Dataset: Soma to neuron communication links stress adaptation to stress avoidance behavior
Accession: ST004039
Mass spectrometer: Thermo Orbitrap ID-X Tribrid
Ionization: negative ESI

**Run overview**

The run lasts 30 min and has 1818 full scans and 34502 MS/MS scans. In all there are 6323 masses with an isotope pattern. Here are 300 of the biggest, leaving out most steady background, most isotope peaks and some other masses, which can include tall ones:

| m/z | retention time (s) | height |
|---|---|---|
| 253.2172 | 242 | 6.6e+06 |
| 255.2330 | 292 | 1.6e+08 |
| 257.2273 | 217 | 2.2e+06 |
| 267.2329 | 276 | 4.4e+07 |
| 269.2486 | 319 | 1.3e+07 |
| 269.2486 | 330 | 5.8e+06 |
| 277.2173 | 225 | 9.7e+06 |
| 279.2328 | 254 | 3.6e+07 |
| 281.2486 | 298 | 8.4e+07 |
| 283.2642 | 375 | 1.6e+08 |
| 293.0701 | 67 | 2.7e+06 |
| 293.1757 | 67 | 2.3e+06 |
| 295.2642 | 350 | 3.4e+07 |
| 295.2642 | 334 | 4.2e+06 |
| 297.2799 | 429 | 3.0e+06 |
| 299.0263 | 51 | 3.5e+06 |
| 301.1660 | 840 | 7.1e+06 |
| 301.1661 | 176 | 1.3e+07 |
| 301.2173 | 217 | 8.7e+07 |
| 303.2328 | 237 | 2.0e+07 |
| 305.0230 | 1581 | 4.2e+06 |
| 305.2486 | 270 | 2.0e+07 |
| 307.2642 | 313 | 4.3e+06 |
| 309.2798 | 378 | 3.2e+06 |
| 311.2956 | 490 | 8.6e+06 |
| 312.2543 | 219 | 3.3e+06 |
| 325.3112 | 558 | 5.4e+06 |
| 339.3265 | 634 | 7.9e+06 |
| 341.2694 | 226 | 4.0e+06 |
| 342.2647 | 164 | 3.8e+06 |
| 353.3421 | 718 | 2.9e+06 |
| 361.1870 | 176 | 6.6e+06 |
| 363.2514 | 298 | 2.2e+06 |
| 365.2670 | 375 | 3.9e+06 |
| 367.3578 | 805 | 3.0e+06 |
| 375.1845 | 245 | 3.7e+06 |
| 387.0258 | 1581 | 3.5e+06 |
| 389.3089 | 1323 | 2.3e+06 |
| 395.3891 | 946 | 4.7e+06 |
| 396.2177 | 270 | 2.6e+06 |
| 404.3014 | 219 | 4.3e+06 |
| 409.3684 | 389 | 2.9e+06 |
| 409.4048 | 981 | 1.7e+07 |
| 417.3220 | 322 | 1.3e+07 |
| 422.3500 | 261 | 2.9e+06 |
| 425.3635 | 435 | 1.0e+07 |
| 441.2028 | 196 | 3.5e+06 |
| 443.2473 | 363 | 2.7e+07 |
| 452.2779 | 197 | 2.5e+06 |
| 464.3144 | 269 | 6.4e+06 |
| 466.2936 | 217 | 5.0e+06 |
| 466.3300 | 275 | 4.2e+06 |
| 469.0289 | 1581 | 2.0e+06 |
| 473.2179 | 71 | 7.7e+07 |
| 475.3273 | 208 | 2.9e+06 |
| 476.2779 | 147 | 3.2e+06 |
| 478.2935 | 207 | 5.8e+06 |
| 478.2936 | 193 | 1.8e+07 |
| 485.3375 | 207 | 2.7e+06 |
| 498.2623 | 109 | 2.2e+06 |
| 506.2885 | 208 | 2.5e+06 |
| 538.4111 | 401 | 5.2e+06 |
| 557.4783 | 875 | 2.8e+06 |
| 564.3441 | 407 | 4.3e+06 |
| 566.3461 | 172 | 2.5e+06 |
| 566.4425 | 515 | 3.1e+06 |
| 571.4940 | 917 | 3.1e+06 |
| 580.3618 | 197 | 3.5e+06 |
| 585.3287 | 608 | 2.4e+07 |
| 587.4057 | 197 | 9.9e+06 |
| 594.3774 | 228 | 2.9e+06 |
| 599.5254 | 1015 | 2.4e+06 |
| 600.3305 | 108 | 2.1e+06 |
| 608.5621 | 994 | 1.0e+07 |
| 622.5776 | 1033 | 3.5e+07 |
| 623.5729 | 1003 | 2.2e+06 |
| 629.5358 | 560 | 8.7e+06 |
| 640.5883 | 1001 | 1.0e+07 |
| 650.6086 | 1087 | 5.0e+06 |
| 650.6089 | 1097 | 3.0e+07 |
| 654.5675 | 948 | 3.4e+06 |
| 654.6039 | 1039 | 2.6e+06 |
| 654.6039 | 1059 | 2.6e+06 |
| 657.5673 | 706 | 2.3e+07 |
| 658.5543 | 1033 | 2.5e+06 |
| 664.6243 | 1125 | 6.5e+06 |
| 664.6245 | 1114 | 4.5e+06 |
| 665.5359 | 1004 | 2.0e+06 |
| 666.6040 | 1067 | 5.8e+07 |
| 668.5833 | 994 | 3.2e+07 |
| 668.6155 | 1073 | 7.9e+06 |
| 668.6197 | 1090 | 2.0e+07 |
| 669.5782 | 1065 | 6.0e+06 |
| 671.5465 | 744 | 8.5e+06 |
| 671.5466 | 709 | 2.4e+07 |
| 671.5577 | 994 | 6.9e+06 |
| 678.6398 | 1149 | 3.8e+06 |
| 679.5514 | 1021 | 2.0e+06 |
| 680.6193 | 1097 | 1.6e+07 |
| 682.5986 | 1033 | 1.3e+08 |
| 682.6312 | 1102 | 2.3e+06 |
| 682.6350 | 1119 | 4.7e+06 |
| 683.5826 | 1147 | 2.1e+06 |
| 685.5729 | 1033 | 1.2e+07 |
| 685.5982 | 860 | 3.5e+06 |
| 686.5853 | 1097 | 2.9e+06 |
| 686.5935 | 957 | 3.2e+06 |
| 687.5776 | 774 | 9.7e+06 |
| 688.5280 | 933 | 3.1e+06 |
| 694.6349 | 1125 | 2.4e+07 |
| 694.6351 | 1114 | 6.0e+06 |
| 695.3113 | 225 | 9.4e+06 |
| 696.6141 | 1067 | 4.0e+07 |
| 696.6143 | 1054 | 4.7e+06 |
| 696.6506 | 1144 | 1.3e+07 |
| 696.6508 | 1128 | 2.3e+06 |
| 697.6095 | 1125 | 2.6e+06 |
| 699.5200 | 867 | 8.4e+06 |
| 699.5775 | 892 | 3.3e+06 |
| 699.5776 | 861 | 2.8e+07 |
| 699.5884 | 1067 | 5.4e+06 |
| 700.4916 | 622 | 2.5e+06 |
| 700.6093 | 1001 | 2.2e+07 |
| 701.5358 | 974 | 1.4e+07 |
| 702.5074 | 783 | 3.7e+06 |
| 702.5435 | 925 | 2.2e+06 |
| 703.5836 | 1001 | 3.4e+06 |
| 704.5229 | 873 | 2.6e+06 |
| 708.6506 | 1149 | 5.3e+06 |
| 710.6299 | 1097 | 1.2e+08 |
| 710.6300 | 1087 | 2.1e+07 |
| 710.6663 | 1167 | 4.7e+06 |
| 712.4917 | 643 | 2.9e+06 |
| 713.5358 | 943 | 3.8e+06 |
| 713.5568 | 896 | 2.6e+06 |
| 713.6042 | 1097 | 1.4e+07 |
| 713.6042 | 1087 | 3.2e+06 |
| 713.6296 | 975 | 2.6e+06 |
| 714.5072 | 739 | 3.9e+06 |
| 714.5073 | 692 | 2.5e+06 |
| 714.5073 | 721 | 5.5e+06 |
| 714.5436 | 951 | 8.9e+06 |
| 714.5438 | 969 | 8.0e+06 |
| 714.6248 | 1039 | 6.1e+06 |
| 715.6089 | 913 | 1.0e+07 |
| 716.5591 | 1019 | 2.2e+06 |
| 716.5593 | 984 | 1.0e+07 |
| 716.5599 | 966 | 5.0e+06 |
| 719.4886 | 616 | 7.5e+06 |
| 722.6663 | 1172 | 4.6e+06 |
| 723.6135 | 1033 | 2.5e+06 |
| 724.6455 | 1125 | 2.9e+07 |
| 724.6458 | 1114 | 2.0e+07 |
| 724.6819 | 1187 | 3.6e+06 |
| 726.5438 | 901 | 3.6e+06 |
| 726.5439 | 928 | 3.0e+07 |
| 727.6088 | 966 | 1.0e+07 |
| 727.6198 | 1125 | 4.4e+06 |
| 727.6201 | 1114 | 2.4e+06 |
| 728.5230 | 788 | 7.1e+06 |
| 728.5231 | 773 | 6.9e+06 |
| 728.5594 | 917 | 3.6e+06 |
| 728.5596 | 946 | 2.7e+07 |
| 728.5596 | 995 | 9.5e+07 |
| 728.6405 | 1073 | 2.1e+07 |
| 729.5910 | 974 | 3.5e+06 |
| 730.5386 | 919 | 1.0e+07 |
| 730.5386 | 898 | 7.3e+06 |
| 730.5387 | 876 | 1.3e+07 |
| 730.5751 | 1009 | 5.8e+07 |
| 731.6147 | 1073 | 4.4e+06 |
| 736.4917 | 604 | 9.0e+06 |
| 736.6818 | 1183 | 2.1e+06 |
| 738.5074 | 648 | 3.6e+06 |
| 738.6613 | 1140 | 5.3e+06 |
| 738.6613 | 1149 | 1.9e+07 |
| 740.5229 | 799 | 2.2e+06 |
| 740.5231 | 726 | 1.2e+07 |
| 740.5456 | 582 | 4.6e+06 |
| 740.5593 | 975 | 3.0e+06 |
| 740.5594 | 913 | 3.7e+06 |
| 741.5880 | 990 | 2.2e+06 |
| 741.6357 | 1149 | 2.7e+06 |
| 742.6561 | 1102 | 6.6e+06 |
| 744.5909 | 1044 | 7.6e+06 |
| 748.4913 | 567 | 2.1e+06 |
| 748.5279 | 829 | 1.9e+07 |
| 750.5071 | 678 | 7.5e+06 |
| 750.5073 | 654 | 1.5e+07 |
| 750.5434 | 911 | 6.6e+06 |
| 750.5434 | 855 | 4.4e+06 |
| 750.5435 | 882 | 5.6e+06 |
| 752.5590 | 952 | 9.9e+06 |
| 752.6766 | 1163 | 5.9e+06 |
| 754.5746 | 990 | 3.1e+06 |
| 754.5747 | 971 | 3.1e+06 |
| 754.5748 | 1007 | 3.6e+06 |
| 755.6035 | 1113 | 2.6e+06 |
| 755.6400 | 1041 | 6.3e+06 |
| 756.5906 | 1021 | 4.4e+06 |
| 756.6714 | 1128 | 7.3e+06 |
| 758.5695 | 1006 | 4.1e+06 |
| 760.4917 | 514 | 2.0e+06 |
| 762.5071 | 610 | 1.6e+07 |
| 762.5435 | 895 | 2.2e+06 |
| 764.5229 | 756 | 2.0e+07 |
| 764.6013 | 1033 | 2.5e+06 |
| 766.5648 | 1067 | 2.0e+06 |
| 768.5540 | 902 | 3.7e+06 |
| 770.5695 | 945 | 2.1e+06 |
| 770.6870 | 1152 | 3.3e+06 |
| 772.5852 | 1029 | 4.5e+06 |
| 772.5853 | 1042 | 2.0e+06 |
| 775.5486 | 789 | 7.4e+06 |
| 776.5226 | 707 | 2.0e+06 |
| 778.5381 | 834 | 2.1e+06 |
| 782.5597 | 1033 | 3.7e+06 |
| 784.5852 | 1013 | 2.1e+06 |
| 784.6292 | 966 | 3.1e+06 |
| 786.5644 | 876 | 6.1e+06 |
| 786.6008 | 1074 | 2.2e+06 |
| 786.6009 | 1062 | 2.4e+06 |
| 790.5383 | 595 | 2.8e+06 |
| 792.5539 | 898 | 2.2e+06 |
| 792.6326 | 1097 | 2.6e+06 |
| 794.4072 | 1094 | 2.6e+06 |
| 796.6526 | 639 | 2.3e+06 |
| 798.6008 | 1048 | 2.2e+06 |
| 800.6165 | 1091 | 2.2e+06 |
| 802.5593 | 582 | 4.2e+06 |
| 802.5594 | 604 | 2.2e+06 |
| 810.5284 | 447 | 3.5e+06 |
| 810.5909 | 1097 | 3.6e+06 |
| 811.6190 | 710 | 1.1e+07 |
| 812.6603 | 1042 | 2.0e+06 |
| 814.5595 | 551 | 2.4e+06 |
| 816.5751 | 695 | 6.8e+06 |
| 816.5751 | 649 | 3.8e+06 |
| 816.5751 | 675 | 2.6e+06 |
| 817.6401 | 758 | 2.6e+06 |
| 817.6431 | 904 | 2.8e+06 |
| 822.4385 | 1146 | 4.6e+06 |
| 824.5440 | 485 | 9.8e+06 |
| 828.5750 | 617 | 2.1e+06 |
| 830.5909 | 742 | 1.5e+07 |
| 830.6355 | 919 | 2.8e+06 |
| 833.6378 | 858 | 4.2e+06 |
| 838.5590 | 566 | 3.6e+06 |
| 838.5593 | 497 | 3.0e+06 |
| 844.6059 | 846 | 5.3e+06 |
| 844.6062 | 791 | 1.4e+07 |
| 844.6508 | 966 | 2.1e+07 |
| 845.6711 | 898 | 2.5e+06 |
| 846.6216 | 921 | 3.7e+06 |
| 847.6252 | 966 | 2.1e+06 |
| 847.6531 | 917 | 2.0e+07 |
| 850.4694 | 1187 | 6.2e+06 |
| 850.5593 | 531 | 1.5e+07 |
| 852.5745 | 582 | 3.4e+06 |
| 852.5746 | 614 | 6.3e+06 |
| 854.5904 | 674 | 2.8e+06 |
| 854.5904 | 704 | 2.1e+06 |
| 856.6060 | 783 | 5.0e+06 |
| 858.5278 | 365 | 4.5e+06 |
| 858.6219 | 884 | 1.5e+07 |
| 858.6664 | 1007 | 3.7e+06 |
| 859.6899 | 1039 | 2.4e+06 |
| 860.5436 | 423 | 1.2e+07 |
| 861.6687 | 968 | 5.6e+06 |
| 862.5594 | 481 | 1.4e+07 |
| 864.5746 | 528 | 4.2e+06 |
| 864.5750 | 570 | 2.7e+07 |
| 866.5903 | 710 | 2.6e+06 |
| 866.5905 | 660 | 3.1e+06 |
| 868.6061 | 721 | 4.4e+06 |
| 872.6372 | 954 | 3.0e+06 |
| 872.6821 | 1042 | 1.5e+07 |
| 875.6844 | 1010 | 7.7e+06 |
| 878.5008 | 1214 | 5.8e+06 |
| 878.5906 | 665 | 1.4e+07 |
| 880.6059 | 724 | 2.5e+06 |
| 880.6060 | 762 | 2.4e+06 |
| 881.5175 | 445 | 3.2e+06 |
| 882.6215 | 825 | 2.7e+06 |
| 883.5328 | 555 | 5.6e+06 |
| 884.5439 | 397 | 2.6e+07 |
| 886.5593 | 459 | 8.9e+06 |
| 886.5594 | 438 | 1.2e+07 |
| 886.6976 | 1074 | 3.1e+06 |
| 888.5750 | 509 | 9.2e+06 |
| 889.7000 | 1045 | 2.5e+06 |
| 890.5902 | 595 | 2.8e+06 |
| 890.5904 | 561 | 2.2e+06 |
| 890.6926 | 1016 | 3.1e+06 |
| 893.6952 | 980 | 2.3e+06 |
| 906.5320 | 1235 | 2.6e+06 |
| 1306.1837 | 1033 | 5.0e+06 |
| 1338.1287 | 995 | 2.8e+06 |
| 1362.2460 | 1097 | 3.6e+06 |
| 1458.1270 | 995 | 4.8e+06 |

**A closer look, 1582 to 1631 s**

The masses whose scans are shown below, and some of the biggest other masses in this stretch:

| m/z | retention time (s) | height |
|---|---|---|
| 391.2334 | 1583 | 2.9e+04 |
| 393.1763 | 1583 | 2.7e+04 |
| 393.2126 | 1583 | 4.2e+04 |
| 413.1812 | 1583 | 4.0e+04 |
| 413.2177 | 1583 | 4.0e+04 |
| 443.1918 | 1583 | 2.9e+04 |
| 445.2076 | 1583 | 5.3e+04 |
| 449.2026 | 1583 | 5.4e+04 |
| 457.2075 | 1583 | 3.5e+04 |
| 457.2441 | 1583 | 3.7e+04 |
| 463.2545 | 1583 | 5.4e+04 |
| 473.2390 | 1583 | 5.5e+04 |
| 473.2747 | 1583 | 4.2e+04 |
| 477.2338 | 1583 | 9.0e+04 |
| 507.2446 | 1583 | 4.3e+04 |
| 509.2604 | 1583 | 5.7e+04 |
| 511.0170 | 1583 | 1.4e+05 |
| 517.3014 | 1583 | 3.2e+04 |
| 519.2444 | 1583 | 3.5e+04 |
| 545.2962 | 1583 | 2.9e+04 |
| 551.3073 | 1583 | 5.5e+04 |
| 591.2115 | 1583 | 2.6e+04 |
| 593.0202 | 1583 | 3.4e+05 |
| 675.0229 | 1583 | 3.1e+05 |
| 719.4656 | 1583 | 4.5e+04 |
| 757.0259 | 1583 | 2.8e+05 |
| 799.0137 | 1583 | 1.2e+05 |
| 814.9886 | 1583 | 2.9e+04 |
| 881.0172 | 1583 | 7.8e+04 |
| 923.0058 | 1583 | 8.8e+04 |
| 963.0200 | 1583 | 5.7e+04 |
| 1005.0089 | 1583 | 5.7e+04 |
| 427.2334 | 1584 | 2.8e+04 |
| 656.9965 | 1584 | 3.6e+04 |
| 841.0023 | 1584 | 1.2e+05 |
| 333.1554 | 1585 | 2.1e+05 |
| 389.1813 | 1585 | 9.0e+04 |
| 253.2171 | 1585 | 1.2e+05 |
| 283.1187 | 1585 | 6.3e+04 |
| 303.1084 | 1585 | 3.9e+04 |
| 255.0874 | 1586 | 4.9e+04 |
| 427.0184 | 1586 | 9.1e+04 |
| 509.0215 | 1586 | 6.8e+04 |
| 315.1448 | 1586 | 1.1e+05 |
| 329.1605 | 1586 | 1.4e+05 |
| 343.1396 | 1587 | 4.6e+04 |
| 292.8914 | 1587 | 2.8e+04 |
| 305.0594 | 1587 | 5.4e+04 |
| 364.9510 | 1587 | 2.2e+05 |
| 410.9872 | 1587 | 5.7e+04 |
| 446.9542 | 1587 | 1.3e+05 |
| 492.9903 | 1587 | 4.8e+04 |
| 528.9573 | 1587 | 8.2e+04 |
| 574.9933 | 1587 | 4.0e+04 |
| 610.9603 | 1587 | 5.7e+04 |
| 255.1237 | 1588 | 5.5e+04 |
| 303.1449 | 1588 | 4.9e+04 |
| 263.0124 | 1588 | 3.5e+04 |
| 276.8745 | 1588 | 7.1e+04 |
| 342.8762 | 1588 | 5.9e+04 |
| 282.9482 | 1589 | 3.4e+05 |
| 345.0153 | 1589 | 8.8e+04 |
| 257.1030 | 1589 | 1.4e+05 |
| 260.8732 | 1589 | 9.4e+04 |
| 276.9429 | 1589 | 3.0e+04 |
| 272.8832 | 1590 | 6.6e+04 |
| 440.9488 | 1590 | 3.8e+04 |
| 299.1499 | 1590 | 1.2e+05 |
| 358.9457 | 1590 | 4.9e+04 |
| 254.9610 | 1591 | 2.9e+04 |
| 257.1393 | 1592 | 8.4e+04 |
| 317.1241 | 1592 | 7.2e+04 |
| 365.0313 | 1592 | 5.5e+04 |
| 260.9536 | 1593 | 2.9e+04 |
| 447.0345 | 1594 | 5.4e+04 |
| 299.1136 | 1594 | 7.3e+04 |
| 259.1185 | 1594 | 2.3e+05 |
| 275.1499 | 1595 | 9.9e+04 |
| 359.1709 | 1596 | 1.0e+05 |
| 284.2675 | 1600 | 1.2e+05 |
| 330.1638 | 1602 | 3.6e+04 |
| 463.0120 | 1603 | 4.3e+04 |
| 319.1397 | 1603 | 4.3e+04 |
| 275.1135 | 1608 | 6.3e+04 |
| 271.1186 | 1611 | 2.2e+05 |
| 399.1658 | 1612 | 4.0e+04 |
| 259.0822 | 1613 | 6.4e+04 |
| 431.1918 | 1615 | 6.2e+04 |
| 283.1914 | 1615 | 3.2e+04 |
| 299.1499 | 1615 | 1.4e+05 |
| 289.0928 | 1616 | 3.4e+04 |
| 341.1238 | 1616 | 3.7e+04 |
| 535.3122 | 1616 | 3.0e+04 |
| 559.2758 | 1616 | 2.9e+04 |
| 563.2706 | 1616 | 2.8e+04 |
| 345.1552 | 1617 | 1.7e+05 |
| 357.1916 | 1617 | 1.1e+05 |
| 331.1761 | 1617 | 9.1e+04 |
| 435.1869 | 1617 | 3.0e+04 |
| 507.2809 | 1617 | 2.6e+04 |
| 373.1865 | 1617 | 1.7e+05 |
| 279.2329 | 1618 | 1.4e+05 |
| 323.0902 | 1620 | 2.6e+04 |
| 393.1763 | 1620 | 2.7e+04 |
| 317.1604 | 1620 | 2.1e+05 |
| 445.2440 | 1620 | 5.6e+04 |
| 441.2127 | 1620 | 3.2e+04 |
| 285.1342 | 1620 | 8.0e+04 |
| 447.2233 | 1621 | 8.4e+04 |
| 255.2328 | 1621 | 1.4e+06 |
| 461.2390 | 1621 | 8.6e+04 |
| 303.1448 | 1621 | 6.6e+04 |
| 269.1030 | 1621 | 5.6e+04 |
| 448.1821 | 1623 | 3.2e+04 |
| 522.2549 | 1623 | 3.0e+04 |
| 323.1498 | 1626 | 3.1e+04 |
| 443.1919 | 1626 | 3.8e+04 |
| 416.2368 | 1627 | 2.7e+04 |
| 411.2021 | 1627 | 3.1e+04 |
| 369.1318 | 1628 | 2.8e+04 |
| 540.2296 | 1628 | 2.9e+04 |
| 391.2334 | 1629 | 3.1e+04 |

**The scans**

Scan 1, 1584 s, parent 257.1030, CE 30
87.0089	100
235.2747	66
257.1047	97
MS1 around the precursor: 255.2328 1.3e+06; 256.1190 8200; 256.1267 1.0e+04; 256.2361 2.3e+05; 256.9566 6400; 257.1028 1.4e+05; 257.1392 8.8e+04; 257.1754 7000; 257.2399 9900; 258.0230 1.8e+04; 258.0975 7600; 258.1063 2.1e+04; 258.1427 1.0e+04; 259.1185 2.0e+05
Ion formula probably C12H17O6-. A better scan would help confirm this. (p = 0.85).
Peak formulas, by exact mass:
- 257.1047 = C12H17O6- precursor
- 87.0089 = C3H3O3-

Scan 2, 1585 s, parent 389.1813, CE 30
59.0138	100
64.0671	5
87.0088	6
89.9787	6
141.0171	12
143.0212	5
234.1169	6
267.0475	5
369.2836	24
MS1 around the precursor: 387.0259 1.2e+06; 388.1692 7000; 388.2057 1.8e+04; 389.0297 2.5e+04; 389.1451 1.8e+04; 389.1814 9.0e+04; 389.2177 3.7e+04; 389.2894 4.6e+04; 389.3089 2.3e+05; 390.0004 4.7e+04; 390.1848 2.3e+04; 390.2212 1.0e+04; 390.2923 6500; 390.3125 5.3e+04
The ion is C18H29O9-. A better scan would help confirm this. (p = 0.98) The spectrum may be mixed.
Peak formulas, by exact mass:
- 87.0088 = C3H3O3-
- 59.0138 = C2H3O2-

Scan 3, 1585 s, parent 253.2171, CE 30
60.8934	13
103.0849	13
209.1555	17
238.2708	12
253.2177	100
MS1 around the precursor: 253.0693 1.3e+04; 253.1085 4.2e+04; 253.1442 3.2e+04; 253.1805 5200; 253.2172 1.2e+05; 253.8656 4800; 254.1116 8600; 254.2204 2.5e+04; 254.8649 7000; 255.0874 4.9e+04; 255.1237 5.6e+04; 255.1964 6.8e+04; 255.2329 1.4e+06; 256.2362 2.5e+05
C16H29O2-; most likely C16H30O2 as [M-H]-. No structure assigned.

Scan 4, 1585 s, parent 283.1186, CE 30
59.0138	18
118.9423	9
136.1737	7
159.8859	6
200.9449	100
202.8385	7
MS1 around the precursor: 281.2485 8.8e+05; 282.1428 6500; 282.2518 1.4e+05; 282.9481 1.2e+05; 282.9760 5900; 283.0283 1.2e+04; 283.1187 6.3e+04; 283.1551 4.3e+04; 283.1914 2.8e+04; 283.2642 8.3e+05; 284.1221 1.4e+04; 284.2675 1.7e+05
Ion formula probably C14H19O6-. Another ion of the same compound would help confirm this. The spectrum may be mixed.

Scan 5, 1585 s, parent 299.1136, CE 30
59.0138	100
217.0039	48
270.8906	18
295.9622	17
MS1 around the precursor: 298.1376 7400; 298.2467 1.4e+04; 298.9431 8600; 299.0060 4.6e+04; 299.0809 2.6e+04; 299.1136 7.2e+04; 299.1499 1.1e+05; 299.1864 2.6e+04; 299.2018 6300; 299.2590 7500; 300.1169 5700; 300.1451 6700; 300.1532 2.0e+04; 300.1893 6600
Ion formula probably C14H19O7-. Another ion of the same compound would help confirm this. (p = 0.79) The spectrum may be mixed.
Peak formulas, by exact mass:
- 59.0138 = C2H3O2-

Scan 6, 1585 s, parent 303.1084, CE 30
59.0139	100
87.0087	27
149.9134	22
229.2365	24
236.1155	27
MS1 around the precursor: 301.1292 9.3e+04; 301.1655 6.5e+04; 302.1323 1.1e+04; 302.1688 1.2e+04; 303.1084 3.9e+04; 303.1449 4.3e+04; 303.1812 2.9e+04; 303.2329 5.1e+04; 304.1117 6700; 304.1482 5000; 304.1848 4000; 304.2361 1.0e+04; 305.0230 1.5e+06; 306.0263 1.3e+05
Ion formula probably C13H19O8-. (p = 0.84) The spectrum may be mixed.
Peak formulas, by exact mass:
- 87.0087 = C3H3O3-
- 59.0139 = C2H3O2-

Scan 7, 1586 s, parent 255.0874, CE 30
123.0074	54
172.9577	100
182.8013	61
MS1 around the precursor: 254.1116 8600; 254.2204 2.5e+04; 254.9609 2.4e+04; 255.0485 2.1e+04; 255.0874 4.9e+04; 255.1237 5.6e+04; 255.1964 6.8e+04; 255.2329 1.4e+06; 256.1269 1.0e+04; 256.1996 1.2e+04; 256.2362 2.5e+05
Ion formula probably C12H15O6-. A better scan would help confirm this. The spectrum may be mixed.

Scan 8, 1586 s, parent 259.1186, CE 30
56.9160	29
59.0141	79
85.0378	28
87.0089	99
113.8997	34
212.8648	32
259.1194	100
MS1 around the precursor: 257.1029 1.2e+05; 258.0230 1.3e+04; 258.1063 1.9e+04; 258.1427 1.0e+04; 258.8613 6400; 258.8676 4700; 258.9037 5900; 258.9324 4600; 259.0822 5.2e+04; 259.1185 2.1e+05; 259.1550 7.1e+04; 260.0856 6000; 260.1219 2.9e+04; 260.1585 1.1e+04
Ion formula probably C12H19O6-. (p = 0.71).
Peak formulas, by exact mass:
- 259.1194 = C12H19O6- precursor
- 87.0089 = C3H3O3-
- 59.0141 = C2H3O2-
Possible structures for C12H20O6 [M-H]- (probability):
- 8-[(2S,4S)-2,4-dihydroxy-3-oxooxolan-2-yl]octanoic acid, O=C(O)CCCCCCCC1(O)OCC(O)C1=O (16%)
- CC(=O)OCCCC(O)CC1CC(O)CC(=O)O1 (7%)
- something else (77%)

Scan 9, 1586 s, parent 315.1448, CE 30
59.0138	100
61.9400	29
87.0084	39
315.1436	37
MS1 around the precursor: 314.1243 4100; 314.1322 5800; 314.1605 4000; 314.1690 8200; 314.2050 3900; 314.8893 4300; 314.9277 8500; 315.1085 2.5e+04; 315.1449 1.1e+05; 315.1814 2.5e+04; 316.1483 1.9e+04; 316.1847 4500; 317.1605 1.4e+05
Ion formula probably C15H23O7-. (p = 0.74).
Peak formulas, by exact mass:
- 315.1436 = C15H23O7- precursor
- 87.0084 = C3H3O3-
- 59.0138 = C2H3O2-

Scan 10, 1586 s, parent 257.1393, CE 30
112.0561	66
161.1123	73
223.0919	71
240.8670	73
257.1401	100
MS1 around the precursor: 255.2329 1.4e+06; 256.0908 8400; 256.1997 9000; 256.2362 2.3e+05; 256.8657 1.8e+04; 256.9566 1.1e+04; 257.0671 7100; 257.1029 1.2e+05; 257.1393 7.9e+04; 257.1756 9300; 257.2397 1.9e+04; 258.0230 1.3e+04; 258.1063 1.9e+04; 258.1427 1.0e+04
The ion is C13H21O5-. A better scan would help confirm this. The spectrum may be mixed.

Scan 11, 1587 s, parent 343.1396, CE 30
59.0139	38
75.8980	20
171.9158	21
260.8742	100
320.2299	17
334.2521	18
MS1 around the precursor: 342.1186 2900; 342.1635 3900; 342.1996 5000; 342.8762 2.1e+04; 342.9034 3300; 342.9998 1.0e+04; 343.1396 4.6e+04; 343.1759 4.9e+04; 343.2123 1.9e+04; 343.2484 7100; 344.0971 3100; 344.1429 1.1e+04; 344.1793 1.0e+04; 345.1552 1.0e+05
Ion formula probably C16H23O8-. A better scan would help confirm this. Some main peaks are unassigned, so the spectrum may be mixed. The spectrum may be mixed.

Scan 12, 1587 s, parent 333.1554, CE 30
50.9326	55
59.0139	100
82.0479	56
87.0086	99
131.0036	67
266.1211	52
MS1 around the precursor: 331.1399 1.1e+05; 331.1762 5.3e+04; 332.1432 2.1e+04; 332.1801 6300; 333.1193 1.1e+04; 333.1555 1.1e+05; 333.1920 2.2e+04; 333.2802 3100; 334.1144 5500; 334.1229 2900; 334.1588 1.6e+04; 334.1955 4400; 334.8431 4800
Ion formula probably C15H25O8-. A better scan would help confirm this. Some main peaks are unassigned, so the spectrum may be mixed.

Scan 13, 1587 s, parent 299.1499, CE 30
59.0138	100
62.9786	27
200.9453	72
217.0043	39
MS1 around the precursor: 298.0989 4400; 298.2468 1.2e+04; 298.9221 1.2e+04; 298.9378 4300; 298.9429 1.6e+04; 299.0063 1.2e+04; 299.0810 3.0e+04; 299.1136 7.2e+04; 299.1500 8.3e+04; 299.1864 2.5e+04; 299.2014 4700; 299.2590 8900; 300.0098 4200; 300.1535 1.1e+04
Ion formula probably C15H23O6-. A better scan would help confirm this. Some main peaks are unassigned, so the spectrum may be mixed. The spectrum may be mixed.

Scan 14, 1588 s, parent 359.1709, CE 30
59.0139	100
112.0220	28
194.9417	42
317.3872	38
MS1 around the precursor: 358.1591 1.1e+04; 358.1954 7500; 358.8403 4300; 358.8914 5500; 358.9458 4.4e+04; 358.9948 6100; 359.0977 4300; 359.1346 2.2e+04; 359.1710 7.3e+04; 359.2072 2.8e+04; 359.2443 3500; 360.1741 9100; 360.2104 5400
Ion formula probably C17H27O8-. A better scan would help confirm this. Some main peaks are unassigned, so the spectrum may be mixed. The spectrum may be mixed.

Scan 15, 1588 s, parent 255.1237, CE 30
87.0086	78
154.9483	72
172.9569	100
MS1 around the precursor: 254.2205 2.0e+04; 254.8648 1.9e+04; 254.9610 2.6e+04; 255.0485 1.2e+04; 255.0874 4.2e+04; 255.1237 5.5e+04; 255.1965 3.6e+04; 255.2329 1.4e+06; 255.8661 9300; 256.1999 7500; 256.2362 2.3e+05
Ion formula probably C13H19O5-. A better scan would help confirm this. The spectrum may be mixed.

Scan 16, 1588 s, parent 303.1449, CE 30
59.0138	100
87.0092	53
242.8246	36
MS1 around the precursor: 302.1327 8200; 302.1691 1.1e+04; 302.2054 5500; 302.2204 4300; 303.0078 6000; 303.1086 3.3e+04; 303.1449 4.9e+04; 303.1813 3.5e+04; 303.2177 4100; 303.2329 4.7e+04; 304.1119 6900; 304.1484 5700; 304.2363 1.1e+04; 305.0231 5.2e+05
Ion formula probably C14H23O7-. (p = 0.69) The spectrum may be mixed.
Peak formulas, by exact mass:
- 87.0092 = C3H3O3-
- 59.0138 = C2H3O2-

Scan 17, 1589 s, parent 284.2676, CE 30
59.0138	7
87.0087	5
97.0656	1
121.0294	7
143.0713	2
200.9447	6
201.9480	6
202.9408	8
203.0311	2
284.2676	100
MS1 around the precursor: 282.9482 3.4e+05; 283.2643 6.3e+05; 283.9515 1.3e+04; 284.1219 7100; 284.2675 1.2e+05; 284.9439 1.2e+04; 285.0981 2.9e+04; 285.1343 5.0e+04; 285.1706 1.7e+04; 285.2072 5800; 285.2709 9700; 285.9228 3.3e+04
Ion formula probably C18H35O2-. The selected precursor is its M+1 isotope peak.

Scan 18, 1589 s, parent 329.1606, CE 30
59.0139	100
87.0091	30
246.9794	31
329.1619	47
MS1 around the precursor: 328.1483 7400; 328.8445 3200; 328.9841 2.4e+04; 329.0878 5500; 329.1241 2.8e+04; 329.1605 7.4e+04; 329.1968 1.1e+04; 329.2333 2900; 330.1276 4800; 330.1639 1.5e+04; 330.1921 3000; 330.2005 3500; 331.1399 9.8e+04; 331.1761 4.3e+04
Ion formula probably C16H25O7-. (p = 0.64) The spectrum may be mixed.
Peak formulas, by exact mass:
- 329.1619 = C16H25O7- precursor
- 87.0091 = C3H3O3-
- 59.0139 = C2H3O2-

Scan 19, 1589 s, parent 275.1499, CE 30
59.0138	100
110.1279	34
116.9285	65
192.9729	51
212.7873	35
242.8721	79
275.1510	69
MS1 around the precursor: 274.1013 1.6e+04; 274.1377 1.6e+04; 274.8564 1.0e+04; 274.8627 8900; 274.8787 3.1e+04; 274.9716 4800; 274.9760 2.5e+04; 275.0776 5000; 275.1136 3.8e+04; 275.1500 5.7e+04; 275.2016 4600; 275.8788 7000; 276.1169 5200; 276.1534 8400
Ion formula probably C13H23O6-. A better scan would help confirm this. Some main peaks are unassigned, so the spectrum may be mixed. The spectrum may be mixed.

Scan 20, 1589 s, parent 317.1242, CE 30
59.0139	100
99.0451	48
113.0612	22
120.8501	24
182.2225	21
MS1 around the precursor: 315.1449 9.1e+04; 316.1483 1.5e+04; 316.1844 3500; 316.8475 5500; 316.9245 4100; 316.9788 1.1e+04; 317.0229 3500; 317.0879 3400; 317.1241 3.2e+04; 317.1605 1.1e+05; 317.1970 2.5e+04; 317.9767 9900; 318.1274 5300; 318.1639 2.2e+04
Ion formula probably C14H21O8-. (p = 0.76) The spectrum may be mixed.
Peak formulas, by exact mass:
- 113.0612 = C6H9O2-
- 99.0451 = C5H7O2-
- 59.0139 = C2H3O2-

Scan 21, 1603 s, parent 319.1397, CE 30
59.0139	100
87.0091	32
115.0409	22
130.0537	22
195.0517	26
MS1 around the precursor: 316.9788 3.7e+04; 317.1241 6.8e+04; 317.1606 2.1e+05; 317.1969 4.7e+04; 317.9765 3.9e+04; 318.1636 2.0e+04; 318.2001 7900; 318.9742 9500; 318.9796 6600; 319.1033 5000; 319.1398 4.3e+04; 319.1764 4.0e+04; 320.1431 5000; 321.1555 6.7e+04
The ion is C14H23O8-. (p = 0.91).
Peak formulas, by exact mass:
- 195.0517 = C6H11O7-
- 115.0409 = C5H7O3-
- 87.0091 = C3H3O3-
- 59.0139 = C2H3O2-

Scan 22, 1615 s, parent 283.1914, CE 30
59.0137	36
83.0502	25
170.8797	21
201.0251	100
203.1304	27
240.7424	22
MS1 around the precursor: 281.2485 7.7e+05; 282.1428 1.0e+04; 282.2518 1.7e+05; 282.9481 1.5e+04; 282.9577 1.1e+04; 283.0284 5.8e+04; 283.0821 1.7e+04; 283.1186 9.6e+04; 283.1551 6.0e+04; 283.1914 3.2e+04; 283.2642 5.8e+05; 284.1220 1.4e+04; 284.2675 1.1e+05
Ion formula probably C16H27O4-. This spectrum alone may not be enough to confirm it. The spectrum may be mixed.

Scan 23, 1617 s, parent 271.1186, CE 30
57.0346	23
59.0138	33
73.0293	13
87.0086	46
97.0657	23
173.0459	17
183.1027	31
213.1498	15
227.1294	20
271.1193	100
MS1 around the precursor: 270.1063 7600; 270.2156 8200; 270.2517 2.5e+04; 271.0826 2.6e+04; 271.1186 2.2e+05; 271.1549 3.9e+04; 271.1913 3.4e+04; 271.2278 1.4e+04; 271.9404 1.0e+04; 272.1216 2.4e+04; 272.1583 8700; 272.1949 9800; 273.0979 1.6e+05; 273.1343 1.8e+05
The ion is C13H19O6-. (p = 0.98).
Peak formulas, by exact mass:
- 271.1193 = C13H19O6- precursor
- 227.1294 = C12H19O4-
- 183.1027 = C10H15O3-
- 173.0459 = C7H9O5-
- 97.0657 = C6H9O-
- 87.0086 = C3H3O3-
- 73.0293 = C3H5O2-
- 59.0138 = C2H3O2-
- 57.0346 = C3H5O-

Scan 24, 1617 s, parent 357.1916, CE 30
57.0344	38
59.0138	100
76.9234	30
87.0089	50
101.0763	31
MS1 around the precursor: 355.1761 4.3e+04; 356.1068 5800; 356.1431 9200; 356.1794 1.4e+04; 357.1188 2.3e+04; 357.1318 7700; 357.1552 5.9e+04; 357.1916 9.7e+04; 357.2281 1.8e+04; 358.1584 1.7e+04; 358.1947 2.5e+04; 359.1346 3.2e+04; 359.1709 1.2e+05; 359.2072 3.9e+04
The ion is C18H29O7-. (p = 0.94).
Peak formulas, by exact mass:
- 87.0089 = C3H3O3-
- 59.0138 = C2H3O2-
- 57.0344 = C3H5O-

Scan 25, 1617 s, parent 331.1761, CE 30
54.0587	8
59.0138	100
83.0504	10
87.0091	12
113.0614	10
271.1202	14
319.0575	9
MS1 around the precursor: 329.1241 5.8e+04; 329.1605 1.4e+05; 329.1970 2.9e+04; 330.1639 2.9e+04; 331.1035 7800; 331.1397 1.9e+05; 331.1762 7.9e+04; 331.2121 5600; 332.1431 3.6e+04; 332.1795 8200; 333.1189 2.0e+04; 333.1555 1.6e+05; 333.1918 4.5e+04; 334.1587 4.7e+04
The ion is C16H27O7-. (p = 0.98).
Peak formulas, by exact mass:
- 113.0614 = C6H9O2-
- 87.0091 = C3H3O3-
- 83.0504 = C5H7O-
- 59.0138 = C2H3O2-

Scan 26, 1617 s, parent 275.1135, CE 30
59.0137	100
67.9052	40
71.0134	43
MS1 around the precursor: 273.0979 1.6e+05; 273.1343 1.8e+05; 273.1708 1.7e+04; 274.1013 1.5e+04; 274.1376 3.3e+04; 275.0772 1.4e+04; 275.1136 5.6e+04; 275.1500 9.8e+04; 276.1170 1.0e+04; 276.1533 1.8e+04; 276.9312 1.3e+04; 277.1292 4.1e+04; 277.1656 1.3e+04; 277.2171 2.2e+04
The ion is C12H19O7-. (p = 0.91).
Peak formulas, by exact mass:
- 71.0134 = C3H3O2-
- 59.0137 = C2H3O2-
Possible structures for C11H18O5 [M+HCOO]- (probability):
- 2-hex-5-ynoxy-5-(hydroxymethyl)oxolane-3,4-diol, C#CCCCCOC1OC(CO)C(O)C1O (18%)
- something else (82%)

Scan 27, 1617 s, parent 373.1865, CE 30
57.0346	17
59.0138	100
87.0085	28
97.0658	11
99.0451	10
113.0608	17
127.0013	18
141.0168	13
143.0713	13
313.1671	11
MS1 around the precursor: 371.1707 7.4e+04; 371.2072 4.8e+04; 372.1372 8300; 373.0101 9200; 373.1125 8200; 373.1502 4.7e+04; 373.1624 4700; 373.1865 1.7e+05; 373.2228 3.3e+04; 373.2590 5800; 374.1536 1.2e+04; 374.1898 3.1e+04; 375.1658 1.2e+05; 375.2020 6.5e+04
The ion is C18H29O8-. (p = 1.00).
Peak formulas, by exact mass:
- 143.0713 = C7H11O3-
- 113.0608 = C6H9O2-
- 99.0451 = C5H7O2-
- 97.0658 = C6H9O-
- 87.0085 = C3H3O3-
- 59.0138 = C2H3O2-
- 57.0346 = C3H5O-

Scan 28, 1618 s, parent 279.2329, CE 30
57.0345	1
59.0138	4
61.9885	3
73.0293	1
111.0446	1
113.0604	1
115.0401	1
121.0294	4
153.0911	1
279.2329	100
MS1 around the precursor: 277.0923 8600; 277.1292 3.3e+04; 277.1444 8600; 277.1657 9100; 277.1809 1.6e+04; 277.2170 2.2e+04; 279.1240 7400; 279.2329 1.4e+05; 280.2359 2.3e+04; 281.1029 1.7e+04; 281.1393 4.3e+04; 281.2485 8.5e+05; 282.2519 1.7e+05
The ion is C18H31O2-. (p = 0.98).
Peak formulas, by exact mass:
- 279.2329 = C18H31O2- precursor
- 113.0604 = C6H9O2-
- 111.0446 = C6H7O2-
- 73.0293 = C3H5O2-
- 59.0138 = C2H3O2-
- 57.0345 = C3H5O-

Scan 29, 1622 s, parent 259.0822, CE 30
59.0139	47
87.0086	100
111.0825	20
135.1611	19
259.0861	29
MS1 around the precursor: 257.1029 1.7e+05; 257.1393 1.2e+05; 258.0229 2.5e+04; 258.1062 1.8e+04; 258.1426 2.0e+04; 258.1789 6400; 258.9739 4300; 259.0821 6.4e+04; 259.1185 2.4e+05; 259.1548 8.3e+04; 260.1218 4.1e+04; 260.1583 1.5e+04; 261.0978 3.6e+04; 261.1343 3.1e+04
The ion is C11H15O7-. (p = 0.99).
Peak formulas, by exact mass:
- 111.0825 = C7H11O-
- 87.0086 = C3H3O3-
- 59.0139 = C2H3O2-

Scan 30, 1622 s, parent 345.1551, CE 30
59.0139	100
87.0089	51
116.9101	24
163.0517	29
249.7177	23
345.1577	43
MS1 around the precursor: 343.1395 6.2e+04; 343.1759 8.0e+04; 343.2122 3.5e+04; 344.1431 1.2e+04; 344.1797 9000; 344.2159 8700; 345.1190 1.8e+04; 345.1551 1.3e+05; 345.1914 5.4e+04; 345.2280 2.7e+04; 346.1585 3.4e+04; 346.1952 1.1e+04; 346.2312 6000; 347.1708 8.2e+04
Ion formula probably C16H25O8-. (p = 0.87).
Peak formulas, by exact mass:
- 345.1577 = C16H25O8- precursor
- 87.0089 = C3H3O3-
- 59.0139 = C2H3O2-

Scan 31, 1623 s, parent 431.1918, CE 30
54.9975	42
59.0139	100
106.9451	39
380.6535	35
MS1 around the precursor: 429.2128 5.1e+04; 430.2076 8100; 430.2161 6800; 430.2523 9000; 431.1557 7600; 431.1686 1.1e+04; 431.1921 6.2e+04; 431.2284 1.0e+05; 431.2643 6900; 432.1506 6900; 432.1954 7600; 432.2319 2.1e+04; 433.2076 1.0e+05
The ion is C20H31O10-. A better scan would help confirm this. Some main peaks are unassigned, so the spectrum may be mixed. The spectrum may be mixed.

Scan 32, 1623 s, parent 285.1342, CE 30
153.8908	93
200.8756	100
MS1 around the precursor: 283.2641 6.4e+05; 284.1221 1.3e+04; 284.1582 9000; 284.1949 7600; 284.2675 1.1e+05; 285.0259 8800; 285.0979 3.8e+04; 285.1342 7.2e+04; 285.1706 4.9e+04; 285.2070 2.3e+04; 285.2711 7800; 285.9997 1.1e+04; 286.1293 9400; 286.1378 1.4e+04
Ion formula probably C14H21O6-. A better scan would help confirm this. The spectrum may be mixed.

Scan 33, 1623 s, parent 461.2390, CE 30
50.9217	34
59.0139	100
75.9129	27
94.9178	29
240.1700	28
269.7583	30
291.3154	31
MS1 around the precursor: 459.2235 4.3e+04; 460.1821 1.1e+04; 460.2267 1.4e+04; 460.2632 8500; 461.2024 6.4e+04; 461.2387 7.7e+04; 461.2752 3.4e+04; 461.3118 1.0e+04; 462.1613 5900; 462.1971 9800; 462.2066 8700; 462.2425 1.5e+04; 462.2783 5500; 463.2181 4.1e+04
Ion formula probably C22H37O10-. Some main peaks are unassigned, so the spectrum may be mixed. The spectrum may be mixed.

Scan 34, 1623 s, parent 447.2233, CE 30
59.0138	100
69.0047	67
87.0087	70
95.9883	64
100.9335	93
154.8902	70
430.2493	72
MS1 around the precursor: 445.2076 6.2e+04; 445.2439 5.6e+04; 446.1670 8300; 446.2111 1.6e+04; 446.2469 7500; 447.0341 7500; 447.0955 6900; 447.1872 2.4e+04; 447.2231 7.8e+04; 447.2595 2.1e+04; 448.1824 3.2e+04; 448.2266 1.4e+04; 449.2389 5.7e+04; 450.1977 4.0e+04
Ion formula probably C21H35O10-. Some main peaks are unassigned, so the spectrum may be mixed.

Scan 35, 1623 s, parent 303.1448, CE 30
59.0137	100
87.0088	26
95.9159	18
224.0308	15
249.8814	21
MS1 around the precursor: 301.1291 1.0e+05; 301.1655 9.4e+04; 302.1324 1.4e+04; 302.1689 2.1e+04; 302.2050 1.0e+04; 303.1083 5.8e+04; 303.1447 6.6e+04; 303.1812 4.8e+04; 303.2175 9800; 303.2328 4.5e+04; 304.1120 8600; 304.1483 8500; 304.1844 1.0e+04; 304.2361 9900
Ion formula probably C14H23O7-. (p = 0.87) The spectrum may be mixed.
Peak formulas, by exact mass:
- 87.0088 = C3H3O3-
- 59.0137 = C2H3O2-

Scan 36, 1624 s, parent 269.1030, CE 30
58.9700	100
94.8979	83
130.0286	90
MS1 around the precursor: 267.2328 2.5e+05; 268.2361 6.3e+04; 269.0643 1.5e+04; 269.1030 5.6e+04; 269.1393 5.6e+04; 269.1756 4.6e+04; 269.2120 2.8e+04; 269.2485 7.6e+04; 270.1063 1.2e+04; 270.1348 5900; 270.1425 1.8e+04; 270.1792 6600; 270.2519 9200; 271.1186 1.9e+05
Ion formula probably C13H17O6-. A better scan would help confirm this. The spectrum may be mixed.

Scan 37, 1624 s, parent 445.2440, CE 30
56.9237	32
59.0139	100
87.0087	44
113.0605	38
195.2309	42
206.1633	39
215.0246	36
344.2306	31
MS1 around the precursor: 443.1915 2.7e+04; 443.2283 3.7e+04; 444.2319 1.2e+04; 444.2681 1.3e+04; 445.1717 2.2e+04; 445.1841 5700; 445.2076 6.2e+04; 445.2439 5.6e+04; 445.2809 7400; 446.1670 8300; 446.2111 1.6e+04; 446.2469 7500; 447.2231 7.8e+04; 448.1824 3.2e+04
Ion formula probably C22H37O9-. A better scan would help confirm this. (p = 0.74) The spectrum may be mixed.
Peak formulas, by exact mass:
- 113.0605 = C6H9O2-
- 87.0087 = C3H3O3-
- 59.0139 = C2H3O2-

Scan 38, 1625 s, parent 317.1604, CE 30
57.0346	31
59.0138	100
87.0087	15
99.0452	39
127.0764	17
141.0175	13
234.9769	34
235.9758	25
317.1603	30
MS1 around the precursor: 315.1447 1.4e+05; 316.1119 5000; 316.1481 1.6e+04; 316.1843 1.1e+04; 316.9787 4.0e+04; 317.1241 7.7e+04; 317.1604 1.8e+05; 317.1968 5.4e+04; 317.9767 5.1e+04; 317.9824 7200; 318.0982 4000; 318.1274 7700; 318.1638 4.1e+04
Ion formula probably C15H25O7-. (p = 0.84) The spectrum may be mixed.
Peak formulas, by exact mass:
- 317.1603 = C15H25O7- precursor
- 127.0764 = C7H11O2-
- 99.0452 = C5H7O2-
- 87.0087 = C3H3O3-
- 59.0138 = C2H3O2-
- 57.0346 = C3H5O-

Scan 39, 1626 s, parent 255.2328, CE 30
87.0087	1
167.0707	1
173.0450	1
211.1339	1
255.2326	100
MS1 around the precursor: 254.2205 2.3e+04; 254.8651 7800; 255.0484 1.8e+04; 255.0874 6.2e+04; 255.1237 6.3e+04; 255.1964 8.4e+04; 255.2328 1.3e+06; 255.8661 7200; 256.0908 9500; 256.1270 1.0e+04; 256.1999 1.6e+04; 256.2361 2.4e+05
The ion is C16H31O2-. A better scan would help confirm this.

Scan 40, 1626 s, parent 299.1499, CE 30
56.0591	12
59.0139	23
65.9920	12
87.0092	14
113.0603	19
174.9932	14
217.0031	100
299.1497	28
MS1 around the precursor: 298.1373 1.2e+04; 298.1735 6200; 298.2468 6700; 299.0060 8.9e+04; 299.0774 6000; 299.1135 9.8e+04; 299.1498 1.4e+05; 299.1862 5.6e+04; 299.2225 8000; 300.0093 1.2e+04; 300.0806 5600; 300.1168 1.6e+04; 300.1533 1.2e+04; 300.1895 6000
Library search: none. No formula scored well. The spectrum may be mixed.

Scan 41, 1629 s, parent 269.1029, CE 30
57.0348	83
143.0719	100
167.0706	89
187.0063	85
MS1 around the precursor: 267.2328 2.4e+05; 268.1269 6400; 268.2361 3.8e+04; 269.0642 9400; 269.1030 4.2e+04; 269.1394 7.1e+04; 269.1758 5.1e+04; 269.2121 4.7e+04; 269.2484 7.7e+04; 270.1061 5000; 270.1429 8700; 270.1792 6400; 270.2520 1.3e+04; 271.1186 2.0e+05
The ion is C13H17O6-. (p = 0.93).
Peak formulas, by exact mass:
- 167.0706 = C9H11O3-
- 143.0719 = C7H11O3-
- 57.0348 = C3H5O-

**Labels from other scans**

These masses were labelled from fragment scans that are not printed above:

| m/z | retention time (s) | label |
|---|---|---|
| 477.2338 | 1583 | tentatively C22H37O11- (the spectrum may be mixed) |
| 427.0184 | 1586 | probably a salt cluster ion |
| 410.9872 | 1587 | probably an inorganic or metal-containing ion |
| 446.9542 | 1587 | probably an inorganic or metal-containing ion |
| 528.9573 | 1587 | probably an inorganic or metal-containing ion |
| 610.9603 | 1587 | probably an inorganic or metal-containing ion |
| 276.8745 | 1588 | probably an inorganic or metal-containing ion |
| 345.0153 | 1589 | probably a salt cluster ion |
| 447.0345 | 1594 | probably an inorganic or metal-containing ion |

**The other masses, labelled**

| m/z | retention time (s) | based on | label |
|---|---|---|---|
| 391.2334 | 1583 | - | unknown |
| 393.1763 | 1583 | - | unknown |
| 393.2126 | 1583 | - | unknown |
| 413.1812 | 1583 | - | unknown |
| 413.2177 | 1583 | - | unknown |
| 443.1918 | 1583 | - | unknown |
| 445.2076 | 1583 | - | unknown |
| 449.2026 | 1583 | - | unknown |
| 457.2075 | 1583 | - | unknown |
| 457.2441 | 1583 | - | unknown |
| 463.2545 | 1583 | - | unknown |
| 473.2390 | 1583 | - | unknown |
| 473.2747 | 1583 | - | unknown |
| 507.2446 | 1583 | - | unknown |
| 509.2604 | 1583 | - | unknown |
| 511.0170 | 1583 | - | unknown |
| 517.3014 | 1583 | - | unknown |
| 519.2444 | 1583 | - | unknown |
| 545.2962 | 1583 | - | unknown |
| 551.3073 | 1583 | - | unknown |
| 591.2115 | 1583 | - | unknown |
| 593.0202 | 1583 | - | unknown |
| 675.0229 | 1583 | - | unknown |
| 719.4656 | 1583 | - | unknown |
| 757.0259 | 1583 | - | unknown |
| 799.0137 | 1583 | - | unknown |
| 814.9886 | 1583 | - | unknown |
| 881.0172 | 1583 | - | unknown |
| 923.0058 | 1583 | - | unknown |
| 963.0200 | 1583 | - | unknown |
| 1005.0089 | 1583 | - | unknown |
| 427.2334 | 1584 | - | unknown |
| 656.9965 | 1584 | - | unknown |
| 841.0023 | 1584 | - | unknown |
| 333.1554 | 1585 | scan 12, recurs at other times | tentatively C15H25O8- (the spectrum may be mixed) (perhaps background, or a peak's tail) |
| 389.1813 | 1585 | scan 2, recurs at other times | probably C18H29O9- (the spectrum may be mixed) (perhaps background, or a peak's tail) |
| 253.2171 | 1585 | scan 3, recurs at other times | probably C16H30O2 [M-H]- (perhaps background, or a peak's tail) |
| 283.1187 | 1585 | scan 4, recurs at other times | tentatively C14H19O6- (the spectrum may be mixed) (perhaps background, or a peak's tail) |
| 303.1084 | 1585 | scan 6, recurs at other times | tentatively C13H19O8- (the spectrum may be mixed) (perhaps background, or a peak's tail) |
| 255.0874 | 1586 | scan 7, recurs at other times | tentatively C12H15O6- (the spectrum may be mixed) (perhaps background, or a peak's tail) |
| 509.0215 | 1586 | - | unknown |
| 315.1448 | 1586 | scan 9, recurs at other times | tentatively C15H23O7- (perhaps background, or a peak's tail) |
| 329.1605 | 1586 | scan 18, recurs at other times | tentatively C16H25O7- (the spectrum may be mixed) (perhaps background, or a peak's tail) |
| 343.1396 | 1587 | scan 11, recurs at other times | tentatively C16H23O8- (the spectrum may be mixed) (perhaps background, or a peak's tail) |
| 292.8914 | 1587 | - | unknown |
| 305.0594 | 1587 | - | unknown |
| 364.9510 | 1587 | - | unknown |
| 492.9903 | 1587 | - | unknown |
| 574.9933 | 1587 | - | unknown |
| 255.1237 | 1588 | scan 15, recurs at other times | tentatively C13H19O5- (the spectrum may be mixed) (perhaps background, or a peak's tail) |
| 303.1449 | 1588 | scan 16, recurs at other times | tentatively C14H23O7- (the spectrum may be mixed) (perhaps background, or a peak's tail) |
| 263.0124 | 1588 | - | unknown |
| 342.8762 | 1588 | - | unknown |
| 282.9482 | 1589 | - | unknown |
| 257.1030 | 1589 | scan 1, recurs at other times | tentatively C12H17O6- (perhaps background, or a peak's tail) |
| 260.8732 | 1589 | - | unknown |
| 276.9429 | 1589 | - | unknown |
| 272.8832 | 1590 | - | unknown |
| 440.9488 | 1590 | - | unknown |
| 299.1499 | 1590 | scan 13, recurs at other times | tentatively C15H23O6- (the spectrum may be mixed) (perhaps background, or a peak's tail) |
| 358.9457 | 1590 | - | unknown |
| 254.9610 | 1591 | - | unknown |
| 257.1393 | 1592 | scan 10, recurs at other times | probably C13H21O5- (the spectrum may be mixed) (perhaps background, or a peak's tail) |
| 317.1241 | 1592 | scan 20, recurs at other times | tentatively C14H21O8- (the spectrum may be mixed) (perhaps background, or a peak's tail) |
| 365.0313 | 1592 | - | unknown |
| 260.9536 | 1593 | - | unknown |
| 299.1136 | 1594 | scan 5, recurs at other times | tentatively C14H19O7- (the spectrum may be mixed) (perhaps background, or a peak's tail) |
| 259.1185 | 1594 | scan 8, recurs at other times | tentatively C12H19O6- (perhaps background, or a peak's tail) |
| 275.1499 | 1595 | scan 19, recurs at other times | tentatively C13H23O6- (the spectrum may be mixed) (perhaps background, or a peak's tail) |
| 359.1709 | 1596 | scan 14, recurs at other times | tentatively C17H27O8- (the spectrum may be mixed) (perhaps background, or a peak's tail) |
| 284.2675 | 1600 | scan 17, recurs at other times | perhaps an isotope peak of C18H35O2- (perhaps background, or a peak's tail) |
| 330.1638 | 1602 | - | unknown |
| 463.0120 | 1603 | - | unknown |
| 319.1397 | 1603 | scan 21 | C14H23O8- |
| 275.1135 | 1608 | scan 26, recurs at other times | C12H19O7- (perhaps background, or a peak's tail) |
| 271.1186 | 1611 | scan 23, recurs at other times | C13H19O6- (perhaps background, or a peak's tail) |
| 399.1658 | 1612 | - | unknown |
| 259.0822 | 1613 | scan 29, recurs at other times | C11H15O7- (perhaps background, or a peak's tail) |
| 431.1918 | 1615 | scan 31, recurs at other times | probably C20H31O10- (the spectrum may be mixed) (perhaps background, or a peak's tail) |
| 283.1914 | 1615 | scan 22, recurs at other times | tentatively C16H27O4- (the spectrum may be mixed) (perhaps background, or a peak's tail) |
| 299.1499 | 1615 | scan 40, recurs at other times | unknown (perhaps background, or a peak's tail) |
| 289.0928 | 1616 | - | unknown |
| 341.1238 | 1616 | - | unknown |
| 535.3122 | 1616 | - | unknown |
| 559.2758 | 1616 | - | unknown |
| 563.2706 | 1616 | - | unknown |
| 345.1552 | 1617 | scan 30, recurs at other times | tentatively C16H25O8- (perhaps background, or a peak's tail) |
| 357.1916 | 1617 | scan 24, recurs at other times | C18H29O7- (perhaps background, or a peak's tail) |
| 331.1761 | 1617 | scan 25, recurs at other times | C16H27O7- (perhaps background, or a peak's tail) |
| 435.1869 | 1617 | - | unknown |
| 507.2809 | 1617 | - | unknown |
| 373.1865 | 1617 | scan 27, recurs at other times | C18H29O8- (perhaps background, or a peak's tail) |
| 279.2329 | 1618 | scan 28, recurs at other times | C18H31O2- (perhaps background, or a peak's tail) |
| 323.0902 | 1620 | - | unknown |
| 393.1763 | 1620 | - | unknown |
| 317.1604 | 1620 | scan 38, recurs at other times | tentatively C15H25O7- (the spectrum may be mixed) (perhaps background, or a peak's tail) |
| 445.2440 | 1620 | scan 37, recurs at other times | tentatively C22H37O9- (the spectrum may be mixed) (perhaps background, or a peak's tail) |
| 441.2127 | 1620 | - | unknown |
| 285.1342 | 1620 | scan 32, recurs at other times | tentatively C14H21O6- (the spectrum may be mixed) (perhaps background, or a peak's tail) |
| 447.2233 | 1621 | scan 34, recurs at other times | tentatively C21H35O10- (the spectrum may be mixed) (perhaps background, or a peak's tail) |
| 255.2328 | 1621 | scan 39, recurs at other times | probably C16H31O2- (perhaps background, or a peak's tail) |
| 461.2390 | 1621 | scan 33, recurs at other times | tentatively C22H37O10- (the spectrum may be mixed) (perhaps background, or a peak's tail) |
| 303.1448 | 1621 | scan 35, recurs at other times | tentatively C14H23O7- (the spectrum may be mixed) (perhaps background, or a peak's tail) |
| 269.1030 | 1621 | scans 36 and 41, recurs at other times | tentatively C13H17O6- (the spectrum may be mixed) (perhaps background, or a peak's tail) |
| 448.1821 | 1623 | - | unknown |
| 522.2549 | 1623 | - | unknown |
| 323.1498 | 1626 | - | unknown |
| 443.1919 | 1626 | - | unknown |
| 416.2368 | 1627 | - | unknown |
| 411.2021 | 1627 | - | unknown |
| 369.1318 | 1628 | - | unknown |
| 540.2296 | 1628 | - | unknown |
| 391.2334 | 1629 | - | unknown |